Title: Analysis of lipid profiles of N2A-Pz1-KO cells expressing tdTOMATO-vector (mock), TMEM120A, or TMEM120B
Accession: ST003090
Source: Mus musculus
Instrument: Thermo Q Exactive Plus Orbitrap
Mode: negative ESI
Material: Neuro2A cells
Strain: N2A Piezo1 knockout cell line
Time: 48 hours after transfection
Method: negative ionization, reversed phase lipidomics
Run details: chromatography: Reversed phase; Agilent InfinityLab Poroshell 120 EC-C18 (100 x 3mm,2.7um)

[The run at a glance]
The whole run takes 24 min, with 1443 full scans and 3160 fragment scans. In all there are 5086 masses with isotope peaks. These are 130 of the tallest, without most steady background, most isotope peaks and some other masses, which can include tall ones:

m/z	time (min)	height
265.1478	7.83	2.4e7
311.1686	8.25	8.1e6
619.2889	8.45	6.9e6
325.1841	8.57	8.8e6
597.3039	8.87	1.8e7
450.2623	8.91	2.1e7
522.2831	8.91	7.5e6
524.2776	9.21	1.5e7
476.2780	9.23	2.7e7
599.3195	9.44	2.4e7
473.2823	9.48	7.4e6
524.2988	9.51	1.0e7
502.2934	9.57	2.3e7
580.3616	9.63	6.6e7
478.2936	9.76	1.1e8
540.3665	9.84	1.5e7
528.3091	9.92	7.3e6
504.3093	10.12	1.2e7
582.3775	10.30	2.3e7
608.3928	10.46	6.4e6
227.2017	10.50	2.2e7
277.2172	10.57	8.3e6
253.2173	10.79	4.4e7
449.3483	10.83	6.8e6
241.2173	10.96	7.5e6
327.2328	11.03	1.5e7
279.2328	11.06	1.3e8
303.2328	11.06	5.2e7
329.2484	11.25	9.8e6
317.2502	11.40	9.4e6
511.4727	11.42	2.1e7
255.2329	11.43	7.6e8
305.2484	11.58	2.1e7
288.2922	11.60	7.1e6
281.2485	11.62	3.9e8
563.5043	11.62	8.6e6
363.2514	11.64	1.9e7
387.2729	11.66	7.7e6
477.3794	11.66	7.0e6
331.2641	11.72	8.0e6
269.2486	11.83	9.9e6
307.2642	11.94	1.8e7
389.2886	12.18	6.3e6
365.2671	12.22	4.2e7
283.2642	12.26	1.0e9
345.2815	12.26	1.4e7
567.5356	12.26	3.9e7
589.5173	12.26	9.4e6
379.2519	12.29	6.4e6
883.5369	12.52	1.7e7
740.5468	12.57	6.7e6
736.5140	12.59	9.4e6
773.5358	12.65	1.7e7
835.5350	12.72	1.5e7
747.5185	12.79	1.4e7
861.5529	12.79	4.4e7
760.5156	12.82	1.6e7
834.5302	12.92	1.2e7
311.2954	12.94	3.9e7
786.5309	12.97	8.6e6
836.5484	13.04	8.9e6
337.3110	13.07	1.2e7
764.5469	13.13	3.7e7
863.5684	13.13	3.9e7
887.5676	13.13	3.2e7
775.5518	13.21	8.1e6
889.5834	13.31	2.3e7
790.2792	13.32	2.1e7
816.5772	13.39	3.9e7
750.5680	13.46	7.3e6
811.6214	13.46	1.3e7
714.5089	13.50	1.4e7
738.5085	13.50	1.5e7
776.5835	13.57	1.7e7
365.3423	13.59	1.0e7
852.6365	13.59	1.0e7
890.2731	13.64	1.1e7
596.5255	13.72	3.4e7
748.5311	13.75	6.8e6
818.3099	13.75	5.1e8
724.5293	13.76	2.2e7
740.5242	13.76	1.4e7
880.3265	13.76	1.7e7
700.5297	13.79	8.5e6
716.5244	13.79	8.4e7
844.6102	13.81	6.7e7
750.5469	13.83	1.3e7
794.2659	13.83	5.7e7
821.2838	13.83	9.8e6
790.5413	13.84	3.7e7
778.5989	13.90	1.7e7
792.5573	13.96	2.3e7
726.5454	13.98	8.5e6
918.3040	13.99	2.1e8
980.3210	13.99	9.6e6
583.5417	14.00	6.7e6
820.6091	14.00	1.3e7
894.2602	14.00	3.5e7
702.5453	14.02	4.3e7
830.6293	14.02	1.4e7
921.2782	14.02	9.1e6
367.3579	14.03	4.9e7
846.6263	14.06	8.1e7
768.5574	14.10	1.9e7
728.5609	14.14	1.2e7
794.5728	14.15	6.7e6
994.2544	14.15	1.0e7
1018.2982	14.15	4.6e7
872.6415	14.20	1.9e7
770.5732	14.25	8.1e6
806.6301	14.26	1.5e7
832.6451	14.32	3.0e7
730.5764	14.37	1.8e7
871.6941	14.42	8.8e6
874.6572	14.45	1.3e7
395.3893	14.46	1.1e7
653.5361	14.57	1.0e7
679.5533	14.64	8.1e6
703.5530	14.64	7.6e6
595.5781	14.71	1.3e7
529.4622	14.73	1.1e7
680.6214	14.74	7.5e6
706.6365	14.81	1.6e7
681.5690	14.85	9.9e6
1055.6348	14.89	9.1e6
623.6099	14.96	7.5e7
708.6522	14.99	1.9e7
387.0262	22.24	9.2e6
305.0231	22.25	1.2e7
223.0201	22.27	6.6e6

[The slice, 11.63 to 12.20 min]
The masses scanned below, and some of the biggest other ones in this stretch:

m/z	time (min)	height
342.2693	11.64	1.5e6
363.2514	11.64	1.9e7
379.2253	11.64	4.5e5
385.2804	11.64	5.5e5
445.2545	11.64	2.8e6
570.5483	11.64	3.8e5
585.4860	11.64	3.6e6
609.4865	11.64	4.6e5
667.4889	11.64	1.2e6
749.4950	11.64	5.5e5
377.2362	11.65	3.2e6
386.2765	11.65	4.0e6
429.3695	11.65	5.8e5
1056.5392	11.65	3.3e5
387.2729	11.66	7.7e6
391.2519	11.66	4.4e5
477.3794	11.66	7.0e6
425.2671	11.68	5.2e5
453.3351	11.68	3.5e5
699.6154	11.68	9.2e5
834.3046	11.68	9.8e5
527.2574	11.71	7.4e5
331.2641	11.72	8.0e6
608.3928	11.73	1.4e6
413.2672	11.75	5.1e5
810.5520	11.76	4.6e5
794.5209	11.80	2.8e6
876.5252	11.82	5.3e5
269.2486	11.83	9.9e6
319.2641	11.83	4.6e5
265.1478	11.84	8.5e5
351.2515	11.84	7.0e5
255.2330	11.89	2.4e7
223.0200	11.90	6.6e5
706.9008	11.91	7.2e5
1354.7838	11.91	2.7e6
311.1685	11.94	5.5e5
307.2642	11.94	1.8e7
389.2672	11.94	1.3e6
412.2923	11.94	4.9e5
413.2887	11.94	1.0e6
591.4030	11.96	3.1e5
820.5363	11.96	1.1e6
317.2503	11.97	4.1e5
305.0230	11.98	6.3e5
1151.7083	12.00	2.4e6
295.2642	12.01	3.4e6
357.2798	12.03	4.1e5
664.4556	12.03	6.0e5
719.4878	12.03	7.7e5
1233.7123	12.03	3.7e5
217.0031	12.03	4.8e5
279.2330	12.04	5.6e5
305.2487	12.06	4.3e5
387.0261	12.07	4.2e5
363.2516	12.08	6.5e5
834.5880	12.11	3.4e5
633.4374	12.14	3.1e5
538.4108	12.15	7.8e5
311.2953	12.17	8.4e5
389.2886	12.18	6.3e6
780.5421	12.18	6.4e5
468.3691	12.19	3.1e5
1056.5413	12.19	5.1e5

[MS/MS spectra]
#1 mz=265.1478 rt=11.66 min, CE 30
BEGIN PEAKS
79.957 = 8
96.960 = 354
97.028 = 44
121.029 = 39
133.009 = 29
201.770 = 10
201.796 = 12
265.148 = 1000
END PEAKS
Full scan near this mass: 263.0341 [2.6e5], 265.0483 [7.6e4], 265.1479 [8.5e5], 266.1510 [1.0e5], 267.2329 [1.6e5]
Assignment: [M-H]- of C12H26O4S; probably Dodecyl sulfate, CCCCCCCCCCCCOS(=O)(=O)O or a near isomer.
Fragment ions: m/z 96.960 HO4S- | m/z 97.028 C5H5O2- | m/z 265.148 C12H25O4S- precursor

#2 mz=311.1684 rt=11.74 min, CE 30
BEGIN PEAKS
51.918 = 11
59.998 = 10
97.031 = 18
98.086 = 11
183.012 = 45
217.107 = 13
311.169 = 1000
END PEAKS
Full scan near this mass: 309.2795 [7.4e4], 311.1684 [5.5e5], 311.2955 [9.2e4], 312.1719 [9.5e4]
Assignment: Best ion formula, uncertain: C17H27O3S-.
Fragment ions: m/z 183.012 C8H7O3S- | m/z 217.107 C14H17S- | m/z 311.169 C17H27O3S- precursor
Possible structures for C17H28O3S [M-H]- (probability): C11-LAS, CCCCCCC(CCCC)c1ccc(S(=O)(=O)O)cc1, p=0.16 | 4-undecan-3-ylbenzenesulfonic acid, CCCCCCCCC(CC)c1ccc(S(=O)(=O)O)cc1, p=0.08 | not listed, p=0.76

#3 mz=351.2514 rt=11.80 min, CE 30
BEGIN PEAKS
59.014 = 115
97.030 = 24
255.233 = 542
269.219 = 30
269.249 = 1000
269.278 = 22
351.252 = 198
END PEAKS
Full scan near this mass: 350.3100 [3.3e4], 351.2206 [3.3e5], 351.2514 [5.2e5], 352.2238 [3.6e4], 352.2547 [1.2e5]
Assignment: Low-mass fragments fit 59.014 C2H3O2-. No confident formula. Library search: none.

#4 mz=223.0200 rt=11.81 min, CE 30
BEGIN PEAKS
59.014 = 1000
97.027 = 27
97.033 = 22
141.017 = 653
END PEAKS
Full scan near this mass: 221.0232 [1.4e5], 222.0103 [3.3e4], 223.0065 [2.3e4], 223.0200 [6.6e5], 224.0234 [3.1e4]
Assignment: Likely salt cluster ion: C6H9O6Na2-.

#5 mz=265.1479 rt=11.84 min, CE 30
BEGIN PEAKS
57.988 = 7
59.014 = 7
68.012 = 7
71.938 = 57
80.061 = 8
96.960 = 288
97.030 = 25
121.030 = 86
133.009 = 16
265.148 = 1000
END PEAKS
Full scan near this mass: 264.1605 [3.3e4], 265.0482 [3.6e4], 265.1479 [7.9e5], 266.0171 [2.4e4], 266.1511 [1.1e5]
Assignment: [M-H]- of C12H26O4S; probably Dodecyl sulfate, CCCCCCCCCCCCOS(=O)(=O)O or a near isomer.
Fragment ions: m/z 96.960 HO4S- | m/z 97.030 C5H5O2- | m/z 265.148 C12H25O4S- precursor

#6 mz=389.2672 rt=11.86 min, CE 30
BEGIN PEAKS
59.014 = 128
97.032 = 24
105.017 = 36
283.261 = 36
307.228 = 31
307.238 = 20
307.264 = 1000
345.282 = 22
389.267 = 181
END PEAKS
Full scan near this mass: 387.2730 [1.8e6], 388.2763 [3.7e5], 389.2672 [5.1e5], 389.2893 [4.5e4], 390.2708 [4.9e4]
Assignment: Low-mass fragments fit 59.014 C2H3O2-. No confident formula. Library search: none.

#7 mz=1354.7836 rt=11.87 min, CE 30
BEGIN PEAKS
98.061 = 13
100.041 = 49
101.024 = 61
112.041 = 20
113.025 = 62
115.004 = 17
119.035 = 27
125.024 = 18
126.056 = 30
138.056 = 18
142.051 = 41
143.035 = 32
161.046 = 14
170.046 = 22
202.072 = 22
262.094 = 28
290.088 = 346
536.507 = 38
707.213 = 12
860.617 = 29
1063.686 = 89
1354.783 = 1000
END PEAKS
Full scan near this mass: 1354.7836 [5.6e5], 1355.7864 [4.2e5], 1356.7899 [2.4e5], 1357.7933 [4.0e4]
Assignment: Composition C65H116N3O26-; not identified further.
Fragment ions: m/z 100.041 C4H6NO2- | m/z 101.024 C4H5O3- | m/z 112.041 C5H6NO2- | m/z 113.025 C5H5O3- | m/z 115.004 C4H3O4- | m/z 119.035 C4H7O4- | m/z 125.024 C6H5O3- | m/z 126.056 C6H8NO2- | m/z 138.056 C7H8NO2- | m/z 142.051 C6H8NO3- | m/z 143.035 C6H7O4- | m/z 161.046 C6H9O5- | m/z 170.046 C7H8NO4- | m/z 202.072 C8H12NO5- | m/z 262.094 C10H16NO7- | m/z 290.088 C11H16NO8- | m/z 860.617 C45H86N3O12- | m/z 1354.783 C65H116N3O26- precursor

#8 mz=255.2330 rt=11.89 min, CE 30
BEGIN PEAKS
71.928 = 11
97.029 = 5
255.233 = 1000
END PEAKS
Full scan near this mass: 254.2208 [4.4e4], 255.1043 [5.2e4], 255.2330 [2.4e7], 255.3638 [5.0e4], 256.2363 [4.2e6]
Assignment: Best ion formula, uncertain: C16H31O2-. Possibly formed in the source.

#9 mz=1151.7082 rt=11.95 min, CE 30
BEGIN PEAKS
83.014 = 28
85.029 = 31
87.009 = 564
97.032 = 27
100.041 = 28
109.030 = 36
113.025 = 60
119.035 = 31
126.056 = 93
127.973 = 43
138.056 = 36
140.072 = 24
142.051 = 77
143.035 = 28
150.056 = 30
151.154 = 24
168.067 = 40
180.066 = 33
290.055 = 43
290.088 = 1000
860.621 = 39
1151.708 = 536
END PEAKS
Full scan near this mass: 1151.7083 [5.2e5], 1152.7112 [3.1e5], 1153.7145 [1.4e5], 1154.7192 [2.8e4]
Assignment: Likely formula C57H104N2O21 ([M-H]-, ion C57H103N2O21-).
Fragment ions: m/z 87.009 C3H3O3- | m/z 113.025 C5H5O3- | m/z 126.056 C6H8NO2- | m/z 142.051 C6H8NO3- | m/z 290.088 C11H16NO8- | m/z 1151.708 C57H103N2O21- precursor

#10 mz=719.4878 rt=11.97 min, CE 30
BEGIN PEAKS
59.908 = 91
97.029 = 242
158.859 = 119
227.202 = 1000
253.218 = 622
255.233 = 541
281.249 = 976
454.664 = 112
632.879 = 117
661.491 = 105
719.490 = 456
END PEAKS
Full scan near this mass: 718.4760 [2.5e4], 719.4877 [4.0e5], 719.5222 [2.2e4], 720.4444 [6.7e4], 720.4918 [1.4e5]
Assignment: Best ion formula, uncertain: C38H72O10P-.
Fragment ions: m/z 97.029 C5H5O2- | m/z 227.202 C14H27O2- | m/z 253.218 C16H29O2- | m/z 255.233 C16H31O2- | m/z 281.249 C18H33O2- | m/z 719.490 C38H72O10P- precursor

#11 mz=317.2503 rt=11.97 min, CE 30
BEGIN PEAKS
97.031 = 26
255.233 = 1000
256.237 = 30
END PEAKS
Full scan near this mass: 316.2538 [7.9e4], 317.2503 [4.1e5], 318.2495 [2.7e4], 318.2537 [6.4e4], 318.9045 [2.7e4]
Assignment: Ranked ion formulas (unconfirmed): C21H33O2-, score 0.68. If right, neutral C21H34O2, [M-H]-. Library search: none.

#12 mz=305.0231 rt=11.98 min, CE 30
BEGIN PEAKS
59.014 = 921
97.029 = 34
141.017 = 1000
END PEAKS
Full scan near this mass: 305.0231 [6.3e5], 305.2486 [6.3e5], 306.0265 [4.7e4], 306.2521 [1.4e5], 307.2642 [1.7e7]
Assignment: Likely salt cluster ion: C8H12O8Na3-. The spectrum may be mixed.

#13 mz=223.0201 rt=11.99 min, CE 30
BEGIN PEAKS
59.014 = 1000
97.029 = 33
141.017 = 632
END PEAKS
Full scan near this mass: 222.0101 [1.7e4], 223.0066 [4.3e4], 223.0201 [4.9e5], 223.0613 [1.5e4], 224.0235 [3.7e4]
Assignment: Likely salt cluster ion: C6H9O6Na2-.

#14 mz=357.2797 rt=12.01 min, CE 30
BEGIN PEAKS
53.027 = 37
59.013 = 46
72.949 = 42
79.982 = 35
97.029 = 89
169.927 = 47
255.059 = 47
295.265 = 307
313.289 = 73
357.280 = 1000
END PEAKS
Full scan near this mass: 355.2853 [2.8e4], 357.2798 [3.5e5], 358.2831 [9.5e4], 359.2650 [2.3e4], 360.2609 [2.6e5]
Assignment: Best ion formula, uncertain: C24H37O2-.

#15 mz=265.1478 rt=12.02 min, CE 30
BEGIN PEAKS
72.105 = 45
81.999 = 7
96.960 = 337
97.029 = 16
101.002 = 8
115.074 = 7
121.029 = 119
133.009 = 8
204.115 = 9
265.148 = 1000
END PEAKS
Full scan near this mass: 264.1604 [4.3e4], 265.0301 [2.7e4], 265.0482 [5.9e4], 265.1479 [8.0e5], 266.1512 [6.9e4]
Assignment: [M-H]- of C12H26O4S; probably Dodecyl sulfate, CCCCCCCCCCCCOS(=O)(=O)O or a near isomer. Likely class: Organic sulfuric acids and derivatives.
Fragment ions: m/z 96.960 HO4S- | m/z 97.029 C5H5O2- | m/z 265.148 C12H25O4S- precursor

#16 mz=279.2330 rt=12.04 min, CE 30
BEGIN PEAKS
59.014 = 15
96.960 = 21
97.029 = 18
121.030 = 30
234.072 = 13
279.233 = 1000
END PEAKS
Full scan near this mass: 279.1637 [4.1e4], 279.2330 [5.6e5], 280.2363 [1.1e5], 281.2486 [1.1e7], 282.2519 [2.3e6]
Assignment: Best ion formula, uncertain: C18H31O2-.

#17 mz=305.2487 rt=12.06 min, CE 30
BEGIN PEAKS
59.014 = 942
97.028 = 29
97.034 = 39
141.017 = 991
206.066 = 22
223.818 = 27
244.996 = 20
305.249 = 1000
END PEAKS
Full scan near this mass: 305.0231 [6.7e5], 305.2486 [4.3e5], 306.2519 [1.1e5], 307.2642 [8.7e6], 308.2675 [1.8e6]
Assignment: Composition C20H33O2-; not identified further. A better scan would help confirm this. The spectrum may be mixed.

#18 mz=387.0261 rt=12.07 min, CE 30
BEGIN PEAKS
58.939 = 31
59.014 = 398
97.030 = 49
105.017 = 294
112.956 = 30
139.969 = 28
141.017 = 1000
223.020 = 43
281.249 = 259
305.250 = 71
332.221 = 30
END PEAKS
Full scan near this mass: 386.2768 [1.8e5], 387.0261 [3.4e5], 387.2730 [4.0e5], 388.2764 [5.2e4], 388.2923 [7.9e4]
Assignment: Likely salt cluster ion: C10H15O10Na4-. The spectrum may be mixed.

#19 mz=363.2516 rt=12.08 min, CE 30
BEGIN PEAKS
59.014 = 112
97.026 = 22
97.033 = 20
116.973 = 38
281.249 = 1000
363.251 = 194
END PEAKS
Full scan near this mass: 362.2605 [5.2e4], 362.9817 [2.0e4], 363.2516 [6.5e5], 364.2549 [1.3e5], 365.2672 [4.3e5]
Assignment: Low-mass fragments fit 59.014 C2H3O2-. Ranked ion formulas (unconfirmed): C20H34F3O2-, score 0.10. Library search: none.

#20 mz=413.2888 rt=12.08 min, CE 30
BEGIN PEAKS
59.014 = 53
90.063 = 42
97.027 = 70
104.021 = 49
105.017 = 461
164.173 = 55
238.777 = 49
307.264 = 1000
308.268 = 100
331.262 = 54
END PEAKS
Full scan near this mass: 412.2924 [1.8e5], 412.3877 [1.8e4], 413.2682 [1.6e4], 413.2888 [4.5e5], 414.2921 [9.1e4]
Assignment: Low-mass fragments fit 59.014 C2H3O2-. No confident formula. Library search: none.

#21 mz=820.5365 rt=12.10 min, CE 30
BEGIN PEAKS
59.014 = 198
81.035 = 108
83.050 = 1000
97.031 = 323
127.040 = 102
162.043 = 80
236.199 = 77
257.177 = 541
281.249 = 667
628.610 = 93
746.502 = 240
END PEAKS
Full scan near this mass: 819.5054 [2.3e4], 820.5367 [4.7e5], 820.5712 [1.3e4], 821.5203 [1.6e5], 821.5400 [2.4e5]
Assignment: A weak lead: PC 32:2;O2, C40H76NO10P, [M+CH3COO]-.
Fragment ions: m/z 59.014 C2H3O2- | m/z 81.035 C5H5O- | m/z 83.050 C5H7O- | m/z 127.040 C6H7O3- | m/z 257.177 C14H25O4- | m/z 281.249 C18H33O2-

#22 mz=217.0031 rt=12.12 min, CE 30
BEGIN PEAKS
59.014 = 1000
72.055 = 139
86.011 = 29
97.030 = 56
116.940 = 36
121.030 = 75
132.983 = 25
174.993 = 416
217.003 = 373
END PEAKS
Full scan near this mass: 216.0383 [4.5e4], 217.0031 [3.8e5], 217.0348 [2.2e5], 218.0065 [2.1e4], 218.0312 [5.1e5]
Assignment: Precursor loses C2H2O to 174.993. Low-mass fragments fit 97.030 C5H5O2-, 59.014 C2H3O2-. Ranked ion formulas (unconfirmed): C5H5N4O4S-, score 0.09. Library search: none.

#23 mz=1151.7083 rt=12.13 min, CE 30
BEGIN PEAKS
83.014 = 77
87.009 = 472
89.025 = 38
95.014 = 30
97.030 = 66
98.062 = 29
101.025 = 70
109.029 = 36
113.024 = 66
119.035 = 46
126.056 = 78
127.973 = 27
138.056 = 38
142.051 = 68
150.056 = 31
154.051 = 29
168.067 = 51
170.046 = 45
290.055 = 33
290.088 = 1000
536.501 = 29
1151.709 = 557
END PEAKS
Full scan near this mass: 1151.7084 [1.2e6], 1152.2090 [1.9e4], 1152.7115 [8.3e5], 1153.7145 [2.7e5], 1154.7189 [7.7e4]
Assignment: Likely formula C57H104N2O21 ([M-H]-, ion C57H103N2O21-).
Fragment ions: m/z 83.014 C4H3O2- | m/z 87.009 C3H3O3- | m/z 97.030 C5H5O2- | m/z 101.025 C4H5O3- | m/z 113.024 C5H5O3- | m/z 119.035 C4H7O4- | m/z 126.056 C6H8NO2- | m/z 142.051 C6H8NO3- | m/z 168.067 C8H10NO3- | m/z 170.046 C7H8NO4- | m/z 290.088 C11H16NO8- | m/z 1151.709 C57H103N2O21- precursor

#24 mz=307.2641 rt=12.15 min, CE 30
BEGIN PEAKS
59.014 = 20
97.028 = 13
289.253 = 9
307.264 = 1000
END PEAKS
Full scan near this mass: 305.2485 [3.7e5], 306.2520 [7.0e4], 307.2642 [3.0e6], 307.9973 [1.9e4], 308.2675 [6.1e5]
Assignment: Likely formula C20H36O2 ([M-H]-, ion C20H35O2-).
Fragment ions: m/z 59.014 C2H3O2- | m/z 289.253 C20H33O- | m/z 307.264 C20H35O2- precursor

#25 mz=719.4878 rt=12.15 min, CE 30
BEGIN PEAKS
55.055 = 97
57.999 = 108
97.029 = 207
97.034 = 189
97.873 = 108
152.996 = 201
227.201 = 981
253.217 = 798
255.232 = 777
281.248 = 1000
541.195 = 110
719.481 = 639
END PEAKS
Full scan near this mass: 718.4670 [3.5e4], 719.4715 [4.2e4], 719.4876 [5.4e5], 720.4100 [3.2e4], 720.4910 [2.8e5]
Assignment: phosphatidylglycerol (or its isomer BMP); PG 32:1; C38H73O10P; [M-H]-. Only the total of carbons and double bonds is known.
Fragment ions: m/z 55.055 C4H7- | m/z 97.029 C5H5O2- | m/z 152.996 C3H6O5P- | m/z 227.201 C14H27O2- | m/z 253.217 C16H29O2- | m/z 255.232 C16H31O2- | m/z 281.248 C18H33O2- | m/z 719.481 C38H72O10P- precursor

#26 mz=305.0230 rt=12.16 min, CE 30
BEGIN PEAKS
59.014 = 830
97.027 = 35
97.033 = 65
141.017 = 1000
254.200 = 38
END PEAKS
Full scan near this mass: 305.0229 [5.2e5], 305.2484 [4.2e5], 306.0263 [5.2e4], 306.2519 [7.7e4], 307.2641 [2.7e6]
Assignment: Likely salt cluster ion: C8H12O8Na3-.

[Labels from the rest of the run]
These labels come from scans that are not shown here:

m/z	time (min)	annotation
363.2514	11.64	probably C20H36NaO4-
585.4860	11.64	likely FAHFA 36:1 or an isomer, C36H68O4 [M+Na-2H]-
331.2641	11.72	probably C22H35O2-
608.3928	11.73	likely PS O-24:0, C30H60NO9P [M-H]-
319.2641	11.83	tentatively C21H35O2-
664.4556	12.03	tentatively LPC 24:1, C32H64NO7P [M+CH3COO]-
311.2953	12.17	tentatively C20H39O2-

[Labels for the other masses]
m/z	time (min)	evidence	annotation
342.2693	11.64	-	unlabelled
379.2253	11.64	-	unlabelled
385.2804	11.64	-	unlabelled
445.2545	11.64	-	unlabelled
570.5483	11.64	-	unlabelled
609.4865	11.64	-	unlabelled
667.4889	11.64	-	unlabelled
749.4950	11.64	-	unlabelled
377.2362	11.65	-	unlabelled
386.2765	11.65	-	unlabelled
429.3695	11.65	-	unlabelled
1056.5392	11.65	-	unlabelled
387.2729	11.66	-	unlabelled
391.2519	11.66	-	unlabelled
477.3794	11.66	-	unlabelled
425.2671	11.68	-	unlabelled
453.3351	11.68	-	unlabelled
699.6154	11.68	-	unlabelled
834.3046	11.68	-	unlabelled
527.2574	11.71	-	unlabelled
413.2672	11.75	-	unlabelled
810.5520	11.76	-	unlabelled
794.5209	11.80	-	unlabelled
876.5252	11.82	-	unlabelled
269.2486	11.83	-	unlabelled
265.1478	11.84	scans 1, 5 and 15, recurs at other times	likely Dodecyl sulfate or an isomer, C12H26O4S [M-H]-, usually a lab contaminant (perhaps background, or a peak's tail)
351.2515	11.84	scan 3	unlabelled
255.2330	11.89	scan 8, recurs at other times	tentatively C16H31O2- (perhaps background, or a peak's tail)
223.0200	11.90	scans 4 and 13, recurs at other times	probably a salt cluster ion (perhaps background, or a peak's tail)
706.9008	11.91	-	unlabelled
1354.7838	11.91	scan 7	C65H116N3O26-
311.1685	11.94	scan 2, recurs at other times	tentatively C17H27O3S- (perhaps background, or a peak's tail)
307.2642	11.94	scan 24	probably C20H36O2 [M-H]-
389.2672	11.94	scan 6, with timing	probably [M-H+CH3COONa]- of the molecule that gives 307.2642 (C20H36O2)
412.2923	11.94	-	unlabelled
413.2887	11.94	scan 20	unlabelled
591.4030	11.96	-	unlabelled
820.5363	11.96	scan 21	tentatively PC 32:2;O2, C40H76NO10P [M+CH3COO]-
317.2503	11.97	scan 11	unlabelled
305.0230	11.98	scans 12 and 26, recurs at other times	probably a salt cluster ion (perhaps background, or a peak's tail)
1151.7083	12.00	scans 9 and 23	probably C57H104N2O21 [M-H]-
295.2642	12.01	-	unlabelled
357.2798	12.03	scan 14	tentatively C24H37O2-
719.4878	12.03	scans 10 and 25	PG 32:1 or its isomer BMP, C38H73O10P [M-H]-
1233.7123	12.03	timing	probably [M-H+CH3COONa]- of the molecule that gives 1151.7083 (C57H104N2O21)
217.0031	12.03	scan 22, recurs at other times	unlabelled (perhaps background, or a peak's tail)
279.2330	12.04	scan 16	tentatively C18H31O2-
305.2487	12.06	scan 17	probably C20H33O2- (the spectrum may be mixed)
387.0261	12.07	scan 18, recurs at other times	probably a salt cluster ion (perhaps background, or a peak's tail)
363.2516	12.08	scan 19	unlabelled
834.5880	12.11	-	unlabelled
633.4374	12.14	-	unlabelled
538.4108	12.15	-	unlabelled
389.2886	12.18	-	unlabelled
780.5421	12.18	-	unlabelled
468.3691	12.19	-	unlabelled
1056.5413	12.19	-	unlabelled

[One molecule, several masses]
- At 11.94 min, 2 masses probably come from one molecule, C20H36O2: 307.2642 [M-H]- and 389.2672 [M-H+CH3COONa]-.
- At 12.00 min, 2 masses probably come from one molecule, C57H104N2O21: 1151.7083 [M-H]- and 1233.7123 [M-H+CH3COONa]-.